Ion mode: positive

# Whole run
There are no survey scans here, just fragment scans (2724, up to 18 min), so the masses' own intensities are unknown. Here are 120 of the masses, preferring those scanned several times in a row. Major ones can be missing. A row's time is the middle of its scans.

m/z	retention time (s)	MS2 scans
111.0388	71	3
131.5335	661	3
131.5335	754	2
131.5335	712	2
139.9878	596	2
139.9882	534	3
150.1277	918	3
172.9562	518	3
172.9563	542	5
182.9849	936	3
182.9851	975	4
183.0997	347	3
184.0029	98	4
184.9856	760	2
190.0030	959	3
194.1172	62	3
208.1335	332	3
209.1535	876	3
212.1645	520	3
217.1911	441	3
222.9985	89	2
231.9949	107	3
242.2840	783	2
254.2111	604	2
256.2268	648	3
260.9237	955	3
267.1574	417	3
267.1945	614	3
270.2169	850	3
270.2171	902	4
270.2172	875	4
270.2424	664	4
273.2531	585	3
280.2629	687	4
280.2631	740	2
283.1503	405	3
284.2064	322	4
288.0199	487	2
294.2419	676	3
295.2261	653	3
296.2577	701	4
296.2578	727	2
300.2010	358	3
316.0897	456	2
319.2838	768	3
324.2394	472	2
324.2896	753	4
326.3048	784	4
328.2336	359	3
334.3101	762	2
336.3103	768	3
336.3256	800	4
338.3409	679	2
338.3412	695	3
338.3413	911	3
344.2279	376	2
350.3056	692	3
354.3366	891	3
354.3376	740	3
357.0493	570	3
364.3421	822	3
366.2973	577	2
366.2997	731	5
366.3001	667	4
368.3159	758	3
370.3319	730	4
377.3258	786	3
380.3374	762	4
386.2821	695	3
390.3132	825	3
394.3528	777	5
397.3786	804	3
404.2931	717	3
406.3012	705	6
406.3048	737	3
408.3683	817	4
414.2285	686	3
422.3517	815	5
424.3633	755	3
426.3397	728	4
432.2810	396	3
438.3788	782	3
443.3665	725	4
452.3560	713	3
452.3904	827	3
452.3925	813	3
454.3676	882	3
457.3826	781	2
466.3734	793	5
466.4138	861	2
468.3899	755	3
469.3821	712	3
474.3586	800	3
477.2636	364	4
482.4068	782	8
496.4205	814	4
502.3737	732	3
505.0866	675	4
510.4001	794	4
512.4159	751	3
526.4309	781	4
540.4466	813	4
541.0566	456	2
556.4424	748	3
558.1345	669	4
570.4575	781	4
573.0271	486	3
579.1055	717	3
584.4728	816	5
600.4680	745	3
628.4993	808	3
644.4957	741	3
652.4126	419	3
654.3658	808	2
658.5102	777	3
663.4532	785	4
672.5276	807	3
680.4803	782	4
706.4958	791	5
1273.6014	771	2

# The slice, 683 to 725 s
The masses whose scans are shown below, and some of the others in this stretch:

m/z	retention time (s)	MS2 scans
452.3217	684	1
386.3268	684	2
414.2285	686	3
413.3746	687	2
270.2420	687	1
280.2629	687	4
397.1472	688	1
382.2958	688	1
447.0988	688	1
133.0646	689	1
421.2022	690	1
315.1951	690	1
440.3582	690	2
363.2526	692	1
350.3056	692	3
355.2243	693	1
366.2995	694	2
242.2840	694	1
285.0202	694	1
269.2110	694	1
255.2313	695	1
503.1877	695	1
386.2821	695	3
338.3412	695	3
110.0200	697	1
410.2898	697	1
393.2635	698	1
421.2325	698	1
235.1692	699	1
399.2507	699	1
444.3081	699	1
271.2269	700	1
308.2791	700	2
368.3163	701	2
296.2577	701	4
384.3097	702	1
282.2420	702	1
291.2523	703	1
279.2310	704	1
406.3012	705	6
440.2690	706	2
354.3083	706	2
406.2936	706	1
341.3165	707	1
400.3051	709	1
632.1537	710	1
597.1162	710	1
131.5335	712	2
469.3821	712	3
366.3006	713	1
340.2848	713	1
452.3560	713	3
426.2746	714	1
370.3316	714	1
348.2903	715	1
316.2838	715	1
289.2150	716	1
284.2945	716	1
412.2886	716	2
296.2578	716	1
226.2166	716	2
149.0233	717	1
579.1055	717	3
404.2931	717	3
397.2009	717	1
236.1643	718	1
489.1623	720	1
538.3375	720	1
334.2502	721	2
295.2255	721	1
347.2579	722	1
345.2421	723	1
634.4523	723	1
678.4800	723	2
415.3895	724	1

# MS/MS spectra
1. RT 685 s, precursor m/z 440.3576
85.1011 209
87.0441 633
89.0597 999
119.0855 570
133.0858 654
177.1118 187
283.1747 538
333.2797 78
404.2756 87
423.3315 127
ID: Ion C22H50NO7+, likely [M+NH4]+ of C22H46O7; structure open. Confidence 0.95. Class: Organooxygen compounds.
Possible structures for C22H46O7 [M+NH4]+ (probability):
- CCCCCCCCCCOCCOCCOCCOCCOCCOCCO: 0.47
- CC(C)CCCCCCCOCCOCCOCCOCCOCCOCCO: 0.04
- something else: 0.49
Annotated peaks:
- m/z 423.3315 C22H47O7+ (loss of NH3)
- m/z 283.1747 C12H27O7+
- m/z 177.1118 C8H17O4+
- m/z 133.0858 C6H13O3+
- m/z 119.0855 C9H11+
- m/z 89.0597 C4H9O2+
- m/z 87.0441 C4H7O2+
- m/z 85.1011 C6H13+

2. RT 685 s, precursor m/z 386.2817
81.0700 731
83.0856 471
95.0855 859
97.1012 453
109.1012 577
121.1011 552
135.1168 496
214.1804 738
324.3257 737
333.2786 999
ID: Fragments with one fitting formula: 135.1168 C10H15+, 121.1011 C9H13+, 109.1012 C8H13+, 97.1012 C7H13+, 95.0855 C7H11+, 83.0856 C6H11+, 81.0700 C6H9+. No formula scored well. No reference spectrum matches.

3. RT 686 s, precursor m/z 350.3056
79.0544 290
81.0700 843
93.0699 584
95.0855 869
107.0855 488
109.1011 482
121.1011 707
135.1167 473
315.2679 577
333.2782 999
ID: Composition C22H40NO2+; not identified further. Confidence 1.00.
Annotated peaks:
- m/z 333.2782 C22H37O2+ (loss of NH3)
- m/z 315.2679 C22H35O+ (loss of H2O + NH3)
- m/z 135.1167 C10H15+
- m/z 121.1011 C9H13+
- m/z 109.1011 C8H13+
- m/z 107.0855 C8H11+
- m/z 95.0855 C7H11+
- m/z 93.0699 C7H9+
- m/z 81.0700 C6H9+
- m/z 79.0544 C6H7+

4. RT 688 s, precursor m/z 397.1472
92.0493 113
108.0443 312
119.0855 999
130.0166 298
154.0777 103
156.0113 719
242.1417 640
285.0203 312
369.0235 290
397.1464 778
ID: Fragments with one fitting formula: 119.0855 C9H11+, 92.0493 C6H6N+. No formula scored well. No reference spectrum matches.

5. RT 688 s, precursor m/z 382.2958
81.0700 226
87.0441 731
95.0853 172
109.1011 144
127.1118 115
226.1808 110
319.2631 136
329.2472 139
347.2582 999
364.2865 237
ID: Composition C22H40NO4+; not identified further. Confidence 0.96.
Annotated peaks:
- m/z 364.2865 C22H38NO3+ (loss of H2O)
- m/z 347.2582 C22H35O3+ (loss of H2O + NH3)
- m/z 329.2472 C22H33O2+ (loss of 2 H2O + NH3)
- m/z 319.2631 C21H35O2+ (loss of CH5NO2)
- m/z 226.1808 C13H24NO2+
- m/z 127.1118 C8H15O+
- m/z 109.1011 C8H13+
- m/z 95.0853 C7H11+
- m/z 87.0441 C4H7O2+
- m/z 81.0700 C6H9+

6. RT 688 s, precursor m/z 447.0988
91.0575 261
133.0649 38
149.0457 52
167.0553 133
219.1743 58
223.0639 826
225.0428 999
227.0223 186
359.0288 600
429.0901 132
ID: Reads as siloxane background ion. Confidence 0.95.

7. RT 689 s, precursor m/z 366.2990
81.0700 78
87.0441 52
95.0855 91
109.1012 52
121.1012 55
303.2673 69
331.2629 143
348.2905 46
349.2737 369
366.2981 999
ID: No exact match. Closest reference: 5-(1,2,4a,5-tetramethyl-7-oxo-3,4,8,8a-tetrahydro-2H-naphthalen-1-yl)-3-methylpentanoic acid, CC1=CC(=O)CC2C1(C)CCC(C)C2(C)CCC(C)CC(=O)O ([M+NH4]+ 338.2690), shifted by +28.0313 (+C2H4). So [M+NH4]+ of C22H36O3. Treat the relationship as a lead only.
Annotated peaks:
- m/z 366.2981 C22H40NO3+ (precursor)
- m/z 349.2737 C22H37O3+ (loss of NH3)
- m/z 331.2629 C22H35O2+ (loss of H2O + NH3)
- m/z 303.2673 C21H35O+ (loss of CH5NO2)
- m/z 121.1012 C9H13+
- m/z 109.1012 C8H13+
- m/z 95.0855 C7H11+
- m/z 81.0700 C6H9+

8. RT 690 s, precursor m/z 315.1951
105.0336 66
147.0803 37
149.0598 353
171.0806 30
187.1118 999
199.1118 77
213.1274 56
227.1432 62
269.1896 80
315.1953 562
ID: 1,4a-dimethyl-9-oxo-7-propan-2-yl-3,4,10,10a-tetrahydro-2H-phenanthrene-1-carboxylic acid, C20H26O3, [M+H]+, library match (level 2). SMILES CC(C)c1ccc2c(c1)C(=O)CC1C(C)(C(=O)O)CCCC21C. Class: Lipids and lipid-like molecules > Prenol lipids.
Annotated peaks:
- m/z 315.1953 C20H27O3+ (precursor)
- m/z 269.1896 C19H25O+ (loss of CH2O2)
- m/z 227.1432 C16H19O+ (loss of C4H8O2)
- m/z 213.1274 C15H17O+
- m/z 199.1118 C14H15O+
- m/z 187.1118 C13H15O+
- m/z 171.0806 C12H11O+
- m/z 147.0803 C10H11O+

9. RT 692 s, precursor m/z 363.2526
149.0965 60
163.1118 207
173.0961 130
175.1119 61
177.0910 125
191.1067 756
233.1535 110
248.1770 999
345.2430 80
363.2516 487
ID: Composition C22H35O4+; not identified further. Confidence 1.00.
Annotated peaks:
- m/z 363.2516 C22H35O4+ (precursor)
- m/z 345.2430 C22H33O3+ (loss of H2O)
- m/z 248.1770 C16H24O2+•
- m/z 233.1535 C15H21O2+
- m/z 191.1067 C12H15O2+
- m/z 177.0910 C11H13O2+
- m/z 175.1119 C12H15O+
- m/z 173.0961 C12H13O+
- m/z 163.1118 C11H15O+
- m/z 149.0965 C10H13O+

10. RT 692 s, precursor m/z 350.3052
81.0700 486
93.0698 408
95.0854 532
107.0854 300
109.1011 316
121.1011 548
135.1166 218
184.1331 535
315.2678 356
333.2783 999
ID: Composition C22H40NO2+; not identified further. Confidence 1.00.
Annotated peaks:
- m/z 333.2783 C22H37O2+ (loss of NH3)
- m/z 315.2678 C22H35O+ (loss of H2O + NH3)
- m/z 184.1331 C10H18NO2+
- m/z 135.1166 C10H15+
- m/z 121.1011 C9H13+
- m/z 109.1011 C8H13+
- m/z 107.0854 C8H11+
- m/z 95.0854 C7H11+
- m/z 93.0698 C7H9+
- m/z 81.0700 C6H9+

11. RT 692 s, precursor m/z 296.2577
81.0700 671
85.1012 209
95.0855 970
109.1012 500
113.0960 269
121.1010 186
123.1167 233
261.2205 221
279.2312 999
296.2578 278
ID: Composition C18H34NO2+; not identified further. Confidence 1.00.
Annotated peaks:
- m/z 296.2578 C18H34NO2+ (precursor)
- m/z 279.2312 C18H31O2+ (loss of NH3)
- m/z 261.2205 C18H29O+ (loss of H2O + NH3)
- m/z 123.1167 C9H15+
- m/z 121.1010 C9H13+
- m/z 113.0960 C7H13O+
- m/z 109.1012 C8H13+
- m/z 95.0855 C7H11+
- m/z 85.1012 C6H13+
- m/z 81.0700 C6H9+

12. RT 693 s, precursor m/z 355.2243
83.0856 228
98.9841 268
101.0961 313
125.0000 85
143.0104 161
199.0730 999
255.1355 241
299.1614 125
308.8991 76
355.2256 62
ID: Ion C16H36O6P+, likely [M+H]+ of C16H35O6P; structure open. Confidence 0.98. Class: Organic phosphoric acids and derivatives.
Possible structures for C16H35O6P [M+H]+ (probability):
- CCCCOCCOP(=O)(OCCCC)OCCOCCCC (in silico): 0.22
- something else: 0.78
Annotated peaks:
- m/z 355.2256 C16H36O6P+ (precursor)
- m/z 299.1614 C12H28O6P+ (loss of C4H8)
- m/z 255.1355 C10H24O5P+
- m/z 199.0730 C6H16O5P+
- m/z 143.0104 C2H8O5P+
- m/z 125.0000 C2H6O4P+
- m/z 101.0961 C6H13O+
- m/z 98.9841 H4O4P+
- m/z 83.0856 C6H11+

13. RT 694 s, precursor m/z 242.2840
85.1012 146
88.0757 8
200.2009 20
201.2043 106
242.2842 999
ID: Composition C16H36N+; not identified further. Confidence 1.00. Class: Organonitrogen compounds.
Annotated peaks:
- m/z 242.2842 C16H36N+ (precursor)
- m/z 85.1012 C6H13+

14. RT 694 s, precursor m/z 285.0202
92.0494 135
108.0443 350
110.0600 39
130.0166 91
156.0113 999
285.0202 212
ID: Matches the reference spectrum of Sulfachloropyridazine. Formula C10H9ClN4O2S, ion [M+H]+, structure O=S(=O)(Nc1ccc(Cl)nn1)c1ccc(N)cc1. A positional isomer or stereoisomer could give the same spectrum.
Annotated peaks:
- m/z 285.0202 C10H10ClN4O2S+ (precursor)
- m/z 156.0113 C6H6NO2S+ (*S(=O)(=O)c1ccc(N)cc1)
- m/z 130.0166 C4H5ClN3+ (*Nc1ccc(Cl)nn1)
- m/z 110.0600 C6H8NO+
- m/z 108.0443 C6H6NO+
- m/z 92.0494 C6H6N+ (*c1ccc(N)cc1)

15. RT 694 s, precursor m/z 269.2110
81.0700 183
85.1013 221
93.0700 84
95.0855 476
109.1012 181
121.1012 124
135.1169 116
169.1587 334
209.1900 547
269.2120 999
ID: Composition C16H29O3+; not identified further. Confidence 1.00.
Annotated peaks:
- m/z 269.2120 C16H29O3+ (precursor)
- m/z 209.1900 C14H25O+ (loss of C2H4O2)
- m/z 169.1587 C11H21O+
- m/z 135.1169 C10H15+
- m/z 121.1012 C9H13+
- m/z 109.1012 C8H13+
- m/z 95.0855 C7H11+
- m/z 93.0700 C7H9+
- m/z 85.1013 C6H13+
- m/z 81.0700 C6H9+

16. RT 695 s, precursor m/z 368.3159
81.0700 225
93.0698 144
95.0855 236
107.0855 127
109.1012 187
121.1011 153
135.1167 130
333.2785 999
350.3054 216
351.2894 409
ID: Composition C22H42NO3+; not identified further. Confidence 1.00.
Annotated peaks:
- m/z 351.2894 C22H39O3+ (loss of NH3)
- m/z 350.3054 C22H40NO2+ (loss of H2O)
- m/z 333.2785 C22H37O2+ (loss of H2O + NH3)
- m/z 135.1167 C10H15+
- m/z 121.1011 C9H13+
- m/z 109.1012 C8H13+
- m/z 107.0855 C8H11+
- m/z 95.0855 C7H11+
- m/z 93.0698 C7H9+
- m/z 81.0700 C6H9+

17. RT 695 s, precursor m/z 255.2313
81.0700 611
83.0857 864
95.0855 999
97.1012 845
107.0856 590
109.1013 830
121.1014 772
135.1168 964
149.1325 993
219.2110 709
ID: Composition C16H31O2+; not identified further. Confidence 1.00. Class: Fatty Acyls.
Annotated peaks:
- m/z 219.2110 C16H27+ (loss of 2 H2O)
- m/z 135.1168 C10H15+
- m/z 121.1014 C9H13+
- m/z 109.1013 C8H13+
- m/z 107.0856 C8H11+
- m/z 97.1012 C7H13+
- m/z 95.0855 C7H11+
- m/z 83.0857 C6H11+
- m/z 81.0700 C6H9+

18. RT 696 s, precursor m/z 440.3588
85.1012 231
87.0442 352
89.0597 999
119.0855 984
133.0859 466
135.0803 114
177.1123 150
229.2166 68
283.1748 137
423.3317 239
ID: Ion C22H50NO7+, likely [M+NH4]+ of C22H46O7; structure open. Confidence 0.94. Class: Organooxygen compounds.
Possible structures for C22H46O7 [M+NH4]+ (probability):
- CCCCCCCCCCOCCOCCOCCOCCOCCOCCO: 0.47
- CC(C)CCCCCCCOCCOCCOCCOCCOCCOCCO: 0.04
- something else: 0.49
Annotated peaks:
- m/z 423.3317 C22H47O7+ (loss of NH3)
- m/z 283.1748 C12H27O7+
- m/z 229.2166 C14H29O2+
- m/z 177.1123 C8H17O4+
- m/z 135.0803 C9H11O+
- m/z 133.0859 C6H13O3+
- m/z 119.0855 C9H11+
- m/z 89.0597 C4H9O2+
- m/z 87.0442 C4H7O2+
- m/z 85.1012 C6H13+

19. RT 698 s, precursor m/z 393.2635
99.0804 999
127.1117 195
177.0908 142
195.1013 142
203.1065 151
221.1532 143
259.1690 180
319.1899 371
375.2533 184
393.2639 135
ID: Composition C23H37O5+; not identified further. Confidence 0.99.
Annotated peaks:
- m/z 393.2639 C23H37O5+ (precursor)
- m/z 375.2533 C23H35O4+ (loss of H2O)
- m/z 319.1899 C19H27O4+ (loss of C4H10O)
- m/z 259.1690 C17H23O2+
- m/z 221.1532 C14H21O2+
- m/z 203.1065 C13H15O2+
- m/z 195.1013 C11H15O3+
- m/z 177.0908 C11H13O2+
- m/z 127.1117 C8H15O+
- m/z 99.0804 C6H11O+

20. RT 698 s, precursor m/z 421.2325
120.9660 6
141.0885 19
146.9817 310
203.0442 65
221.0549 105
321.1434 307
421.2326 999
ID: Ion C18H39NaO7P+, likely [M+Na]+ of C18H39O7P; structure open. Confidence 1.00. Class: Organic phosphoric acids and derivatives.
Possible structures for C18H39O7P [M+Na]+ (probability):
- Tri(butoxyethyl)phosphate, CCCCOCCOP(=O)(OCCOCCCC)OCCOCCCC: 0.17
- something else: 0.83
Annotated peaks:
- m/z 421.2326 C18H39NaO7P+ (precursor)
- m/z 321.1434 C12H27NaO6P+
- m/z 221.0549 C6H15NaO5P+
- m/z 203.0442 C6H13NaO4P+
- m/z 146.9817 C2H5NaO4P+
- m/z 141.0885 C6H14NaO2+

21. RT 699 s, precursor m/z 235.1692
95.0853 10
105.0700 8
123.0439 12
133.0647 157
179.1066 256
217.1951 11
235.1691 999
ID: Composition C15H23O2+; not identified further. Confidence 1.00.
Annotated peaks:
- m/z 235.1691 C15H23O2+ (precursor)
- m/z 179.1066 C11H15O2+ (loss of C4H8)
- m/z 133.0647 C9H9O+
- m/z 123.0439 C7H7O2+

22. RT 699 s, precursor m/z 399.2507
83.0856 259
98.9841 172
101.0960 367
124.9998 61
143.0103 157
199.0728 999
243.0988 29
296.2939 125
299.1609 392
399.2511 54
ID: Comes out with scan 20, and together they fit one molecule, C18H39O7P, as [M+Na]+ there and [M+H]+ here. [M+H]+, C18H39O7P, CCCCOCCOP(=O)(OCCOCCCC)OCCOCCCC, Tri(butoxyethyl)phosphate [level 2].
Annotated peaks:
- m/z 399.2511 C18H40O7P+ (precursor)
- m/z 299.1609 C12H28O6P+ (*OP(=O)(OCCOCCCC)OCCOCCCC)
- m/z 243.0988 C8H20O6P+
- m/z 199.0728 C6H16O5P+
- m/z 143.0103 C2H8O5P+
- m/z 124.9998 C2H6O4P+
- m/z 101.0960 C6H13O+ (*CCOCCCC)
- m/z 98.9841 H4O4P+
- m/z 83.0856 C6H11+

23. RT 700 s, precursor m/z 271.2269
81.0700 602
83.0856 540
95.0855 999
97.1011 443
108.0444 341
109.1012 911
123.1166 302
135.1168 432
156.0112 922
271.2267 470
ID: Composition C16H31O3+; not identified further. Confidence 0.98.
Annotated peaks:
- m/z 271.2267 C16H31O3+ (precursor)
- m/z 135.1168 C10H15+
- m/z 123.1166 C9H15+
- m/z 109.1012 C8H13+
- m/z 97.1011 C7H13+
- m/z 95.0855 C7H11+
- m/z 83.0856 C6H11+
- m/z 81.0700 C6H9+

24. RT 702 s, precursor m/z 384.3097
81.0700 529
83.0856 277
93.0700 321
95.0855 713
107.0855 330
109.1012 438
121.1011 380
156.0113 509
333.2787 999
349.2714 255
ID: Ion C22H42NO4+, likely [M+NH4]+ of C22H38O4; structure open. Confidence 0.71.
Annotated peaks:
- m/z 121.1011 C9H13+
- m/z 109.1012 C8H13+
- m/z 107.0855 C8H11+
- m/z 95.0855 C7H11+
- m/z 93.0700 C7H9+
- m/z 83.0856 C6H11+
- m/z 81.0700 C6H9+

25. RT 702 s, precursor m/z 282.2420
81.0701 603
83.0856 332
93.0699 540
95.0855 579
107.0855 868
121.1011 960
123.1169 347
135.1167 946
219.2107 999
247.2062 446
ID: Ion formula probably C17H32NO2+. Confidence 0.70.
Annotated peaks:
- m/z 247.2062 C17H27O+ (loss of H2O + NH3)
- m/z 219.2107 C16H27+ (loss of CH5NO2)
- m/z 135.1167 C10H15+
- m/z 123.1169 C9H15+
- m/z 121.1011 C9H13+
- m/z 107.0855 C8H11+
- m/z 95.0855 C7H11+
- m/z 93.0699 C7H9+
- m/z 83.0856 C6H11+
- m/z 81.0701 C6H9+

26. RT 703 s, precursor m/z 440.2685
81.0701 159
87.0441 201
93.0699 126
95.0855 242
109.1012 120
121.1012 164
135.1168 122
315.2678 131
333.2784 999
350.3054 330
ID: Fragments with one fitting formula: 135.1168 C10H15+, 121.1012 C9H13+, 109.1012 C8H13+, 95.0855 C7H11+, 93.0699 C7H9+, 87.0441 C4H7O2+, 81.0701 C6H9+. No formula scored well. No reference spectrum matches.

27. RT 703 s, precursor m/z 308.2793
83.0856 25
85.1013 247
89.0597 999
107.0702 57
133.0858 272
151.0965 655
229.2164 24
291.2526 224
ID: Tentatively 2-[2-(2-decoxyethoxy)ethoxy]ethanol, CCCCCCCCCCOCCOCCOCCO or a related isomer (C16H34O4, [M+NH4]+). Confidence 0.56. Class: Organooxygen compounds.
Annotated peaks:
- m/z 291.2526 C16H35O4+ (loss of NH3)
- m/z 151.0965 C6H15O4+
- m/z 107.0702 C4H11O3+
- m/z 85.1013 C6H13+

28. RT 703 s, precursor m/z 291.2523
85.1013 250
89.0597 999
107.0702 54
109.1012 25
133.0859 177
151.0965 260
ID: Elutes with scan 27, and together they fit one molecule, C16H34O4, as [M+NH4]+ there and [M+H]+ here. So this ion is probably C16H35O4+.
Annotated peaks:
- m/z 151.0965 C6H15O4+
- m/z 107.0702 C4H11O3+
- m/z 85.1013 C6H13+

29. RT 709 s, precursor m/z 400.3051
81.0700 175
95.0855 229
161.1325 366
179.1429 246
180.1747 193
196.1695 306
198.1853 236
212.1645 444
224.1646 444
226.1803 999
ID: Tentative formulas, best first: C22H42NO5+, score 0.87. If C22H42NO5+: fragment formulas: 226.1803 C13H24NO2+, 224.1646 C13H22NO2+, 212.1645 C12H22NO2+, 198.1853 C12H24NO+, 196.1695 C12H22NO+, 180.1747 C12H22N+, 179.1429 C12H19O+, 161.1325 C12H17+, 95.0855 C7H11+, 81.0700 C6H9+. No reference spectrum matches.

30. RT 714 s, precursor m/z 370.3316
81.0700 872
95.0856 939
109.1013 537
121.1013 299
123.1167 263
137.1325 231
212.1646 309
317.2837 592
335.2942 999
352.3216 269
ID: Composition C22H44NO3+; not identified further. Confidence 0.99.
Annotated peaks:
- m/z 352.3216 C22H42NO2+ (loss of H2O)
- m/z 335.2942 C22H39O2+ (loss of H2O + NH3)
- m/z 317.2837 C22H37O+ (loss of 2 H2O + NH3)
- m/z 212.1646 C12H22NO2+
- m/z 137.1325 C10H17+
- m/z 123.1167 C9H15+
- m/z 121.1013 C9H13+
- m/z 109.1013 C8H13+
- m/z 95.0856 C7H11+
- m/z 81.0700 C6H9+

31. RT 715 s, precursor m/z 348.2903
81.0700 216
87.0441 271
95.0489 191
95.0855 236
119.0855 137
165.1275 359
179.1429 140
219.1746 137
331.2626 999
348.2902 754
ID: Composition C22H38NO2+; not identified further. Confidence 0.99.
Annotated peaks:
- m/z 348.2902 C22H38NO2+ (precursor)
- m/z 331.2626 C22H35O2+ (loss of NH3)
- m/z 219.1746 C15H23O+
- m/z 179.1429 C12H19O+
- m/z 165.1275 C11H17O+
- m/z 119.0855 C9H11+
- m/z 95.0855 C7H11+
- m/z 95.0489 C6H7O+
- m/z 87.0441 C4H7O2+
- m/z 81.0700 C6H9+

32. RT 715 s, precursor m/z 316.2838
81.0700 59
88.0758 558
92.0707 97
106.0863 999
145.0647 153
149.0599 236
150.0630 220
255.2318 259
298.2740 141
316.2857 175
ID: [M+H]+ of C18H37NO3; probably N,N-bis(2-hydroxyethyl)tetradecanamide, CCCCCCCCCCCCCC(=O)N(CCO)CCO or a near isomer. Confidence 0.70. Class: Fatty Acyls.
Annotated peaks:
- m/z 316.2857 C18H38NO3+ (precursor)
- m/z 298.2740 C18H36NO2+ (loss of H2O)
- m/z 255.2318 C16H31O2+ (loss of C2H7NO)
- m/z 106.0863 C4H12NO2+
- m/z 92.0707 C3H10NO2+
- m/z 88.0758 C4H10NO+
- m/z 81.0700 C6H9+

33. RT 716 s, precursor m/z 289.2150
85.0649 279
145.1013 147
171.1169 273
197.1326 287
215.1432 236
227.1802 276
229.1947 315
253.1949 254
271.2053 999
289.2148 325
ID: Composition C19H29O2+; not identified further. Confidence 1.00.
Annotated peaks:
- m/z 289.2148 C19H29O2+ (precursor)
- m/z 271.2053 C19H27O+ (loss of H2O)
- m/z 253.1949 C19H25+ (loss of 2 H2O)
- m/z 229.1947 C17H25+ (loss of C2H4O2)
- m/z 227.1802 C17H23+ (loss of C2H6O2)
- m/z 215.1432 C15H19O+ (loss of C4H10O)
- m/z 171.1169 C13H15+
- m/z 145.1013 C11H13+
- m/z 85.0649 C5H9O+

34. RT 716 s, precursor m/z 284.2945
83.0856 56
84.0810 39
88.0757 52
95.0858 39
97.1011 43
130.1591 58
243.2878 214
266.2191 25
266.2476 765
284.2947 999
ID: Composition C18H38NO+; not identified further.

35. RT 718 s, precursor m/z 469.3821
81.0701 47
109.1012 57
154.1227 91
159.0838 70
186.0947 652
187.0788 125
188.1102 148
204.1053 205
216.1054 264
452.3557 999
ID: Precursor ion composition C27H53N2O2S+; no structure assigned.
Annotated peaks:
- m/z 452.3557 C27H50NO2S+ (loss of NH3)
- m/z 216.1054 C10H18NO2S+
- m/z 204.1053 C9H18NO2S+
- m/z 188.1102 C9H18NOS+
- m/z 187.0788 C9H15O2S+
- m/z 186.0947 C9H16NOS+
- m/z 159.0838 C8H15OS+
- m/z 154.1227 C9H16NO+
- m/z 109.1012 C8H13+
- m/z 81.0701 C6H9+

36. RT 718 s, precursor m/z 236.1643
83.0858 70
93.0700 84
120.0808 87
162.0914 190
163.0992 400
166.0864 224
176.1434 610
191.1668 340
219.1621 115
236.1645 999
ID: Ion C14H22NO2+, likely [M+H]+ of C14H21NO2; structure open. Confidence 0.94.
Annotated peaks:
- m/z 236.1645 C14H22NO2+ (precursor)
- m/z 219.1621 C14H21NO+•
- m/z 191.1668 C13H21N+•
- m/z 176.1434 C12H18N+ (loss of C2H4O2)
- m/z 166.0864 C9H12NO2+ (loss of C5H10)
- m/z 163.0992 C10H13NO+•
- m/z 162.0914 C10H12NO+ (loss of C4H10O)
- m/z 120.0808 C8H10N+
- m/z 93.0700 C7H9+
- m/z 83.0858 C6H11+

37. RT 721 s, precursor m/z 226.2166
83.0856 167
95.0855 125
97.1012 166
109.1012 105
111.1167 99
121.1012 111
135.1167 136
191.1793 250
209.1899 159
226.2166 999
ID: Ion C14H28NO+, likely [M+H]+ of C14H27NO; structure open. Confidence 0.80.
Annotated peaks:
- m/z 226.2166 C14H28NO+ (precursor)
- m/z 209.1899 C14H25O+ (loss of NH3)
- m/z 191.1793 C14H23+ (loss of H2O + NH3)
- m/z 121.1012 C9H13+
- m/z 111.1167 C8H15+
- m/z 109.1012 C8H13+
- m/z 97.1012 C7H13+
- m/z 95.0855 C7H11+
- m/z 83.0856 C6H11+

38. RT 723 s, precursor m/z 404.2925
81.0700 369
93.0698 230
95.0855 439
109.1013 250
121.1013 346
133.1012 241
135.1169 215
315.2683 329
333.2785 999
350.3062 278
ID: Fragments with one fitting formula: 135.1169 C10H15+, 133.1012 C10H13+, 121.1013 C9H13+, 109.1013 C8H13+, 95.0855 C7H11+, 93.0698 C7H9+, 81.0700 C6H9+. Tentative formulas, best first: C21H43NO4P+, score 0.17. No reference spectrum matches.

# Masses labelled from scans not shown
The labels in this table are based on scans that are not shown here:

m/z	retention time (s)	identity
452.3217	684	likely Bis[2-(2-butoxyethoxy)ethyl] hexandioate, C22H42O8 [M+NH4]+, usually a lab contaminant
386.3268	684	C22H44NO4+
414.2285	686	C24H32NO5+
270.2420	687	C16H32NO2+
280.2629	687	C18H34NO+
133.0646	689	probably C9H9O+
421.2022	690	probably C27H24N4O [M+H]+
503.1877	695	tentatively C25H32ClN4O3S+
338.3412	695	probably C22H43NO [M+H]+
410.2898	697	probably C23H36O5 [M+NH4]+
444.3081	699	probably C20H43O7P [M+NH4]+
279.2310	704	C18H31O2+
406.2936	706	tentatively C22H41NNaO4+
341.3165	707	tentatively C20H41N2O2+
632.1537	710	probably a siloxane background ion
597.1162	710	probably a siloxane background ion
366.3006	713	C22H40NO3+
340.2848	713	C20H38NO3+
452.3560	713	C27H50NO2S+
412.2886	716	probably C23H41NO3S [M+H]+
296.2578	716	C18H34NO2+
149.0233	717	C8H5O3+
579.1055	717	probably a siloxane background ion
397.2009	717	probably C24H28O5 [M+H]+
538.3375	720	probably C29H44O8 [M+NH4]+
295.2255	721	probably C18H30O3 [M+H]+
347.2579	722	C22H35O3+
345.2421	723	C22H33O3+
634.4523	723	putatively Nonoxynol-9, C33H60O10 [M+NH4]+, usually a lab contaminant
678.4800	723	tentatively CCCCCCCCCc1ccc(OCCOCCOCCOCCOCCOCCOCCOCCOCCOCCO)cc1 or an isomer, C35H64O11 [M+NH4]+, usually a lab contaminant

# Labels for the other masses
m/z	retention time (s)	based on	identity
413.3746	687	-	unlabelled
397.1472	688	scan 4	unlabelled
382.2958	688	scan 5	C22H40NO4+
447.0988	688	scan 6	probably a siloxane background ion
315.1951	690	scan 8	putatively 1,4a-dimethyl-9-oxo-7-propan-2-yl-3,4,10,10a-tetrahydro-2H-phenanthrene-1-carboxylic acid, C20H26O3 [M+H]+
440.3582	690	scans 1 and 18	probably C22H46O7 [M+NH4]+
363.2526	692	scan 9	C22H35O4+
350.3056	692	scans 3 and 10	C22H40NO2+
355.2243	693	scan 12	probably C16H35O6P [M+H]+
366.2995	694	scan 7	probably C22H36O3 [M+NH4]+
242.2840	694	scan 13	C16H36N+
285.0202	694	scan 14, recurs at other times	putatively Sulfachloropyridazine, C10H9ClN4O2S [M+H]+, often an added standard (perhaps background, or a peak's tail)
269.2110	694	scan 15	C16H29O3+
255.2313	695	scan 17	C16H31O2+
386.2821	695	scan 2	unlabelled
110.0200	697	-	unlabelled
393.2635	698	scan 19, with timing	probably [M+H]+ of the molecule that gives 410.2898 (C23H36O5)
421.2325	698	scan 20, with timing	probably [M+Na]+ of the molecule that gives 399.2507 (putatively Tri(butoxyethyl)phosphate), usually a lab contaminant
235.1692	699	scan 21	C15H23O2+
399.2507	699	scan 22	putatively Tri(butoxyethyl)phosphate, C18H39O7P [M+H]+, usually a lab contaminant
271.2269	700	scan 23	C16H31O3+
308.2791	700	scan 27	tentatively 2-[2-(2-decoxyethoxy)ethoxy]ethanol or an isomer, C16H34O4 [M+NH4]+, usually a lab contaminant
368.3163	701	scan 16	C22H42NO3+
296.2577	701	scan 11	C18H34NO2+
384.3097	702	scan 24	probably C22H38O4 [M+NH4]+
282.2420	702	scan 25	tentatively C17H32NO2+
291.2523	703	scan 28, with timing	probably [M+H]+ of the molecule that gives 308.2791 (tentatively 2-[2-(2-decoxyethoxy)ethoxy]ethanol or an isomer), usually a lab contaminant
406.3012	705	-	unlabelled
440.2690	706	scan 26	unlabelled
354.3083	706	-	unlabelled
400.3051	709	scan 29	unlabelled
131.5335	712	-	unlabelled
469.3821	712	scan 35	C27H53N2O2S+
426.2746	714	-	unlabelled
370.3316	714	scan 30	C22H44NO3+
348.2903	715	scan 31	C22H38NO2+
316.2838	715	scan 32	likely N,N-bis(2-hydroxyethyl)tetradecanamide or an isomer, C18H37NO3 [M+H]+, usually a lab contaminant
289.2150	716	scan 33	C19H29O2+
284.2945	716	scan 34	probably C18H38NO+
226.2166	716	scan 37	probably C14H27NO [M+H]+
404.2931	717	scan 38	unlabelled
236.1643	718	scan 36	probably C14H21NO2 [M+H]+
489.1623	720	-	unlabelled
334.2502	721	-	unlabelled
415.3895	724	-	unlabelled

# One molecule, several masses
- At 697 s, 2 masses probably come from one molecule, C23H36O5: 410.2898 [M+NH4]+ and 393.2635 [M+H]+.
- At 699 s, 2 masses probably come from one molecule, putatively Tri(butoxyethyl)phosphate (C18H39O7P), usually a lab contaminant: 399.2507 [M+H]+ and 421.2325 [M+Na]+.
- At 700 s, 2 masses probably come from one molecule, tentatively 2-[2-(2-decoxyethoxy)ethoxy]ethanol or an isomer (C16H34O4), usually a lab contaminant: 308.2791 [M+NH4]+ and 291.2523 [M+H]+.